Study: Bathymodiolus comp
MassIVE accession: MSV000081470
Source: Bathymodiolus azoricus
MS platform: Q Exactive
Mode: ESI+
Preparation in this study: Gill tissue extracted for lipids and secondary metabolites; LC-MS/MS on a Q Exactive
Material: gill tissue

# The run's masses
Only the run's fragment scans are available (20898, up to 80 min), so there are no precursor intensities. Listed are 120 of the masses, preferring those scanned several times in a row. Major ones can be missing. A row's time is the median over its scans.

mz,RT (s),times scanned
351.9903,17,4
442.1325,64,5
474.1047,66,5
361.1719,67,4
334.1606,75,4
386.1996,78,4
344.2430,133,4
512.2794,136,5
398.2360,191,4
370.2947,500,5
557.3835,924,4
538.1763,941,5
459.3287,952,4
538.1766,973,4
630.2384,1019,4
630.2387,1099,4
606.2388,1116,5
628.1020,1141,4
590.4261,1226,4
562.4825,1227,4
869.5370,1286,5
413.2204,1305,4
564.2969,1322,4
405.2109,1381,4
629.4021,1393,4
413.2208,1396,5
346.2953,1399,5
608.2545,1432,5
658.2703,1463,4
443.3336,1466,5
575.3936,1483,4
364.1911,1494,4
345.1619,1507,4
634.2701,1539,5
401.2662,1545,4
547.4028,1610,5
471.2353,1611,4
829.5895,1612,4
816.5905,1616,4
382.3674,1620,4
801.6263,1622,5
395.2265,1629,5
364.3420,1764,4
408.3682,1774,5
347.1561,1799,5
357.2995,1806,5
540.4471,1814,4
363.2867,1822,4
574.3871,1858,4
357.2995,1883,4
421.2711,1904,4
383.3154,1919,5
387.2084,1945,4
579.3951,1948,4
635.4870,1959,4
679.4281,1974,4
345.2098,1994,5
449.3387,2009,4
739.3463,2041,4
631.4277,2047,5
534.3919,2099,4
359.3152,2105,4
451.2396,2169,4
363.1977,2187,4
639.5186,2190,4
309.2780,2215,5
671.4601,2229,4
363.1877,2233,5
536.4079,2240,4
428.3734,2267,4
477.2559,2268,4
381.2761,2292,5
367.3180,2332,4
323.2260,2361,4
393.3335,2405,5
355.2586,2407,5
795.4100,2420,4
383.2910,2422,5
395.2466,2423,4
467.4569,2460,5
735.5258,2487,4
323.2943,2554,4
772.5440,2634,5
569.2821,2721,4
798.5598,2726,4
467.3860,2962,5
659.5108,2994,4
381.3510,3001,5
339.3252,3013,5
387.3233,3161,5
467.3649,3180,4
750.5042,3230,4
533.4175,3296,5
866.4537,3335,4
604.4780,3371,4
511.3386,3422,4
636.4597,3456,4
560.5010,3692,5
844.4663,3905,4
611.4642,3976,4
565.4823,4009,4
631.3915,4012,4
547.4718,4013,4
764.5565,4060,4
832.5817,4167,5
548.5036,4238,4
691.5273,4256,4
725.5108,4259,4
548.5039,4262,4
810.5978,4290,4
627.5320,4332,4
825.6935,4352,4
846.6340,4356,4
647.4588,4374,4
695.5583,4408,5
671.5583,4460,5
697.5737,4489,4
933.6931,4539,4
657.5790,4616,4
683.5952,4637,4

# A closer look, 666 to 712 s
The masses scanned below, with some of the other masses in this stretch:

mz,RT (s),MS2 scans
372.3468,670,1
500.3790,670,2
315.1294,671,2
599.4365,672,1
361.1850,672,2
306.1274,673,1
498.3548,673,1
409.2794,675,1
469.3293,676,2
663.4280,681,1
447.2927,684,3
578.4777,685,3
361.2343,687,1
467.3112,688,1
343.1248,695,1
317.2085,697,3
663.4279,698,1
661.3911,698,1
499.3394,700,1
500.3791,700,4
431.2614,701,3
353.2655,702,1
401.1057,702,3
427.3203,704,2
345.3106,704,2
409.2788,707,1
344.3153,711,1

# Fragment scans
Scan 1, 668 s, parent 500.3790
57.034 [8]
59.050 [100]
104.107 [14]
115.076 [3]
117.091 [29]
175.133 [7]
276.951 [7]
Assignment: [M+NH4]+ of C24H50O9: PPG (8), CC(O)COC(C)COC(C)COC(C)COC(C)COC(C)COC(C)COC(C)CO, or an isomer much like it. (p = 0.96). Likely class: Organooxygen compounds.
Chance of each structure for C24H50O9 [M+NH4]+: PPG (8), CC(O)COC(C)COC(C)COC(C)COC(C)COC(C)COC(C)COC(C)CO, p=0.39 | CC(O)COC(C)COC(C)COC(C)COCC(C)OCC(C)OCC(C)OCC(C)O, p=0.10 | none of these, p=0.51
Fragment ions: 57.034: C3H5O+ | 59.050: C3H7O+ | 117.091: C6H13O2+ | 175.133: C9H19O3+

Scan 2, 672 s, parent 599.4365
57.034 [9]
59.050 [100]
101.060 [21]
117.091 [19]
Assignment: [M+H]+ of C30H62O11; a weak lead is CC(O)COC(C)COC(C)COC(C)COC(C)COCC(C)OCC(C)OCC(C)OCC(C)OCC(C)O or something close to it. (p = 0.52). Likely class: Organooxygen compounds.
Fragment ions: 57.034: C3H5O+ | 59.050: C3H7O+ | 101.060: C5H9O2+ | 117.091: C6H13O2+

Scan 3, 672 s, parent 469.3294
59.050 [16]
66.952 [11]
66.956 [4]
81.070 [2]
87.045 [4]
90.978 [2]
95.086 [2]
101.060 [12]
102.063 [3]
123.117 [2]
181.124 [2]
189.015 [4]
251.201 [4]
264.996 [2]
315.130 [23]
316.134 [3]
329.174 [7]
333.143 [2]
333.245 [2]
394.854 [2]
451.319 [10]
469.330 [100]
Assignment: Mass differences fit H2O to 451.319. Small ions: 123.117 C9H15+, 101.060 C5H9O2+, 95.086 C7H11+, 87.045 C4H7O2+, 81.070 C6H9+, 59.050 C3H7O+.

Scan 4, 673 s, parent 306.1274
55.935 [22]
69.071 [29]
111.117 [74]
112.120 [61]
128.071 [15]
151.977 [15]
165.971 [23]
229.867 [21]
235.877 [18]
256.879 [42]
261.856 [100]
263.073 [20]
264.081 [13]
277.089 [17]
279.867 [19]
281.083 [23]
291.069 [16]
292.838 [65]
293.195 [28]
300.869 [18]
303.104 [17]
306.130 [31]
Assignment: Mass differences fit C3H6 to 264.081. Small ions: 128.071 C6H10NO2+, 111.117 C8H15+, 69.071 C5H9+.

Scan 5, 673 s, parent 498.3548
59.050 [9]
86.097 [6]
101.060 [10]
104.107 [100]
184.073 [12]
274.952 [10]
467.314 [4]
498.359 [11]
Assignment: Ion C24H53NO7P+, likely [M+H]+ of C24H52NO7P; structure open. This scan alone may not settle the call. (p = 0.87).
Chance of each structure for C24H52NO7P [M+H]+: 1-O-(1-hydroxyhexadecyl)-glycero-3-phosphocholine, CCCCCCCCCCCCCCCC(O)OCC(O)COP(=O)([O-])OCC[N+](C)(C)C, p=0.24 | CCCCCCCCCCCCCCC(O)COCC(O)COP(=O)([O-])OCC[N+](C)(C)C (in silico), p=0.03 | none of these, p=0.73
Fragment ions: 59.050: C3H7O+ | 86.097: C5H12N+ | 101.060: C5H9O2+ | 104.107: C5H14NO+ | 184.073: C5H15NO4P+ | 467.314: C23H48O7P+ (CH5N lost) | 498.359: precursor

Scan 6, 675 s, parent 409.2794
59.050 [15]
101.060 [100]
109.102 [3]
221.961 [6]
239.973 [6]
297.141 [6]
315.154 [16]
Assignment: The ion is C20H41O8+. (p = 0.92).
Chance of each structure for C20H40O8 [M+H]+: CC(=O)OCC(C)OCC(C)OCC(C)OCC(C)OCC(C)OCC(C)O (in silico), p=0.11 | CC(=O)OC(C)COC(C)COC(C)COC(C)COC(C)COC(C)CO (in silico), p=0.08 | none of these, p=0.81
Fragment ions: 59.050: C3H7O+ | 101.060: C5H9O2+

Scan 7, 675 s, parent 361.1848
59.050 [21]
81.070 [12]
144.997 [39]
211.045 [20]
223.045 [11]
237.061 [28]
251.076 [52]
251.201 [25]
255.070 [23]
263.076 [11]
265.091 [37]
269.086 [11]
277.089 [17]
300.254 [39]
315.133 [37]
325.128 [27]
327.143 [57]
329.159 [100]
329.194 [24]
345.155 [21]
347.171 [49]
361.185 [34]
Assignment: Mass differences fit CH4O to 329.159. Small ions: 81.070 C6H9+, 59.050 C3H7O+.

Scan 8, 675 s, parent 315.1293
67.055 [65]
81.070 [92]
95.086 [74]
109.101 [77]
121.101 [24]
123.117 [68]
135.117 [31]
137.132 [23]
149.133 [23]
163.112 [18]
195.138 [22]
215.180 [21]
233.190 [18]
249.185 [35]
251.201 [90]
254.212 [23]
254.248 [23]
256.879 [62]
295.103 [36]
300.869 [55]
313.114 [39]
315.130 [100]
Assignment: Small ions: 109.101 C8H13+, 95.086 C7H11+, 81.070 C6H9+, 67.055 C5H7+.

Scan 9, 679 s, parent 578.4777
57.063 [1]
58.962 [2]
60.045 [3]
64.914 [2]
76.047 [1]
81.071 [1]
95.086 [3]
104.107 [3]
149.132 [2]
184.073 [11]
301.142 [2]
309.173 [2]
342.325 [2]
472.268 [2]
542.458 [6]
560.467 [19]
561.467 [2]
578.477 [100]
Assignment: Mass differences fit H2O to 560.467, 2 H2O to 542.458. Small ions: 149.132 C11H17+, 104.107 C5H14NO+, 95.086 C7H11+, 81.071 C6H9+, 60.045 C2H6NO+.

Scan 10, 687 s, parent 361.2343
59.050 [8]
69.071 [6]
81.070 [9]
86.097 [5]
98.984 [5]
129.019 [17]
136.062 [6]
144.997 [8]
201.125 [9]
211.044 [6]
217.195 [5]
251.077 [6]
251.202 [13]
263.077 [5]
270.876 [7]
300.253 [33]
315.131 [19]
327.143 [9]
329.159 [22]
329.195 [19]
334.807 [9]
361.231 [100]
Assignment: Small ions: 129.019 C5H5O4+, 86.097 C5H12N+, 81.070 C6H9+, 69.071 C5H9+, 59.050 C3H7O+.

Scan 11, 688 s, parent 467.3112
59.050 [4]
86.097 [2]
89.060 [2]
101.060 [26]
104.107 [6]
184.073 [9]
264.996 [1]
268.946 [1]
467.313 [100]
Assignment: Small ions: 104.107 C5H14NO+, 101.060 C5H9O2+, 89.060 C4H9O2+, 86.097 C5H12N+, 59.050 C3H7O+.

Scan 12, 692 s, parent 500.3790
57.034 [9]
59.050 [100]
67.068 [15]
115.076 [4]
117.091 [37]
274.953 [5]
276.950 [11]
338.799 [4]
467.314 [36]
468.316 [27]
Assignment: [M+NH4]+ of C24H50O9; best candidate, uncertain: PPG (8), CC(O)COC(C)COC(C)COC(C)COC(C)COC(C)COC(C)COC(C)CO. (p = 0.57). Likely class: Organooxygen compounds.
Chance of each structure for C24H50O9 [M+NH4]+: PPG (8), CC(O)COC(C)COC(C)COC(C)COC(C)COC(C)COC(C)COC(C)CO, p=0.57 | none of these, p=0.43
Fragment ions: 57.034: C3H5O+ | 59.050: C3H7O+ | 117.091: C6H13O2+

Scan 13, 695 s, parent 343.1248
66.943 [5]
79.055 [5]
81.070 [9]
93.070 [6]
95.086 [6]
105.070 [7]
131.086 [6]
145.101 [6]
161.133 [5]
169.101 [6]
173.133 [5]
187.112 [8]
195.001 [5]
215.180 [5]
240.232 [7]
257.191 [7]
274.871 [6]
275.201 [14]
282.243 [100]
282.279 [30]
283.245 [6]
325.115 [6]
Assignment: Small ions: 161.133 C12H17+, 145.101 C11H13+, 131.086 C10H11+, 105.070 C8H9+, 95.086 C7H11+, 93.070 C7H9+, 81.070 C6H9+.

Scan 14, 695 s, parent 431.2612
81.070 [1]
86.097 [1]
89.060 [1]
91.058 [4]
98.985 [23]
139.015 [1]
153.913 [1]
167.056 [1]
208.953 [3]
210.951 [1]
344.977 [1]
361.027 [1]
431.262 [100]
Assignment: Ion formula probably C20H40NaO8+. Another ion of the same compound would help confirm this. (p = 0.88)

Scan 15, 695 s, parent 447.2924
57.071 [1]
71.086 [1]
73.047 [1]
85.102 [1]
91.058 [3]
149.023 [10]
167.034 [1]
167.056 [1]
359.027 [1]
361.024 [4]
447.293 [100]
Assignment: The ion is C21H44NaO8+. Another ion of the same compound would help confirm this.

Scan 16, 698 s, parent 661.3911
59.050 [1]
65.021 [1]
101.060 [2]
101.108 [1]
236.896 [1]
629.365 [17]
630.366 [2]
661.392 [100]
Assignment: Mass differences fit CH4O to 629.365. Small ions: 101.108 C5H13N2+, 101.060 C5H9O2+, 59.050 C3H7O+.

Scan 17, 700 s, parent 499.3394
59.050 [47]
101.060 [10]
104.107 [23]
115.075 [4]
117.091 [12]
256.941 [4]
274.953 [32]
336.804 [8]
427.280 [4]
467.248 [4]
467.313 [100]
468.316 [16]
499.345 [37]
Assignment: Ion C29H48NaO5+, likely [M+Na]+ of C29H48O5; structure open. (p = 0.71).
Fragment ions: 59.050: C3H7O+ | 101.060: C5H9O2+ | 117.091: C6H13O2+ | 467.313: C28H44NaO4+ (CH4O lost) | 499.345: precursor

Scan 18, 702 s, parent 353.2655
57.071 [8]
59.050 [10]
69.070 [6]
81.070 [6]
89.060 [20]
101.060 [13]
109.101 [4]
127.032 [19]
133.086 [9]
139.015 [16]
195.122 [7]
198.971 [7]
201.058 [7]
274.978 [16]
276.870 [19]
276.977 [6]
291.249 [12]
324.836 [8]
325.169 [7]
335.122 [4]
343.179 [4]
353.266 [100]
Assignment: Small ions: 109.101 C8H13+, 101.060 C5H9O2+, 89.060 C4H9O2+, 81.070 C6H9+, 69.070 C5H9+, 59.050 C3H7O+, 57.071 C4H9+.

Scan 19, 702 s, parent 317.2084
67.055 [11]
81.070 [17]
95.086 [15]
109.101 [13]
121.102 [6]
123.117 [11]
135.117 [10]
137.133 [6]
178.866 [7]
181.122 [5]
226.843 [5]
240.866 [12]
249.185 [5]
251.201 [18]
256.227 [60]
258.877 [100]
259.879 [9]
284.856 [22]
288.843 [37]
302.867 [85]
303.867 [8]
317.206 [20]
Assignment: Small ions: 137.133 C10H17+, 135.117 C10H15+, 123.117 C9H15+, 121.102 C9H13+, 109.101 C8H13+, 95.086 C7H11+, 81.070 C6H9+, 67.055 C5H7+.

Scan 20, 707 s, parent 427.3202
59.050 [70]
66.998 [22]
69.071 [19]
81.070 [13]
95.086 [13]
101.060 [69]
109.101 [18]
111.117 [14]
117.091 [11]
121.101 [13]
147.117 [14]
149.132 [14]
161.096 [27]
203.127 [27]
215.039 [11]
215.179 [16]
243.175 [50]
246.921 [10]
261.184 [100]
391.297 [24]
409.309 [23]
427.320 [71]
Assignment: The ion is C28H43O3+. (p = 0.99).
Fragment ions: 59.050: C3H7O+ | 69.071: C5H9+ | 81.070: C6H9+ | 95.086: C7H11+ | 101.060: C5H9O2+ | 109.101: C8H13+ | 111.117: C8H15+ | 117.091: C6H13O2+ | 121.101: C9H13+ | 147.117: C11H15+ | 149.132: C11H17+ | 161.096: C11H13O+ | 215.179: C16H23+ | 243.175: C17H23O+ | 261.184: C17H25O2+ | 427.320: precursor

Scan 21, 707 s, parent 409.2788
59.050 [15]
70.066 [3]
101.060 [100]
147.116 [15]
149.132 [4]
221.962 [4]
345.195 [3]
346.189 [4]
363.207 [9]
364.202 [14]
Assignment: Ion formula probably C20H41O8+. (p = 0.51).
Fragment ions: 59.050: C3H7O+ | 101.060: C5H9O2+ | 147.116: C11H15+ | 149.132: C11H17+

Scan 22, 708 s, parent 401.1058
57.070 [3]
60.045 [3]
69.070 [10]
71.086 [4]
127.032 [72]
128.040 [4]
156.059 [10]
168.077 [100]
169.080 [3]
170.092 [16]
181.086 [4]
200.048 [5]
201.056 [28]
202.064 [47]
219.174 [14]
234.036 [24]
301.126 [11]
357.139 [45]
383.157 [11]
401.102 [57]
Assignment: Ion formula probably C14H21N6O4S2+. (p = 0.54).
Chance of each structure for C14H20N6O4S2 [M+H]+: ovothiol A disulfide, Cn1cnc(SSc2ncn(C)c2CC(N)C(=O)O)c1CC(N)C(=O)O, p=0.45 | none of these, p=0.55
Fragment ions: 69.070: C5H9+ | 71.086: C5H11+ | 127.032: C5H7N2S+ | 156.059: C6H10N3S+ | 168.077: C7H10N3O2+ | 170.092: C7H12N3O2+ | 181.086: C10H13O3+ | 202.064: C7H12N3O2S+ | 219.174: C13H21N3+• | 234.036: C7H12N3O2S2+ | 401.102: precursor

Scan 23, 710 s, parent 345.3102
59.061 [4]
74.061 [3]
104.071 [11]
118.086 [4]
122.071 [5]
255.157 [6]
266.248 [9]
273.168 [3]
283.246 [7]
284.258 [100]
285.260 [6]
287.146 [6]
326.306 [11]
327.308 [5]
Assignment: Formula candidates: C19H41N2O3+, score 0.23. Small ions: 122.071 C6H8N3+, 104.071 C4H10NO2+.

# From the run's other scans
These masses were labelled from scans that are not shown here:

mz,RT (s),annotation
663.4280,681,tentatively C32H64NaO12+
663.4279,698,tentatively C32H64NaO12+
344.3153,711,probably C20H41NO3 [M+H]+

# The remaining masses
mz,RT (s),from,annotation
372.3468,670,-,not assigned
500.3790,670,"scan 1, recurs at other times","PPG (8) or an isomer, C24H50O9 [M+NH4]+, usually a lab contaminant (perhaps background, or a peak's tail)"
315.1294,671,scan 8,not assigned
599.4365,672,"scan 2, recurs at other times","tentatively CC(O)COC(C)COC(C)COC(C)COC(C)COCC(C)OCC(C)OCC(C)OCC(C)OCC(C)O or an isomer, C30H62O11 [M+H]+, usually a lab contaminant (perhaps background, or a peak's tail)"
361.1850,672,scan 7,not assigned
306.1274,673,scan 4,not assigned
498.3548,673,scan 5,probably C24H52NO7P [M+H]+
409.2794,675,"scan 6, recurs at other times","C20H41O8+ (perhaps background, or a peak's tail)"
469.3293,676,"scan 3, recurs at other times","not assigned (perhaps background, or a peak's tail)"
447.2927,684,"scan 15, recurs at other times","probably C21H44NaO8+ (perhaps background, or a peak's tail)"
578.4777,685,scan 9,not assigned
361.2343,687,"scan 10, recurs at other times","not assigned (perhaps background, or a peak's tail)"
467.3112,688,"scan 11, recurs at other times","not assigned (perhaps background, or a peak's tail)"
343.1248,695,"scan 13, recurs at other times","not assigned (perhaps background, or a peak's tail)"
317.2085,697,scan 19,not assigned
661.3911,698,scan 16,not assigned
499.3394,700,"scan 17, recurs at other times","probably C29H48O5 [M+Na]+ (perhaps background, or a peak's tail)"
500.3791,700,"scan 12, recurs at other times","tentatively PPG (8), C24H50O9 [M+NH4]+, usually a lab contaminant (perhaps background, or a peak's tail)"
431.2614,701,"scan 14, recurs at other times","tentatively C20H40NaO8+ (perhaps background, or a peak's tail)"
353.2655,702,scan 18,not assigned
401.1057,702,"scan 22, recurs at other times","tentatively C14H21N6O4S2+ (perhaps background, or a peak's tail)"
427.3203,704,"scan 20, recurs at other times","C28H43O3+ (perhaps background, or a peak's tail)"
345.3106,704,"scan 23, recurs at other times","not assigned (perhaps background, or a peak's tail)"
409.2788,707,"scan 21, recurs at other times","tentatively C20H41O8+ (perhaps background, or a peak's tail)"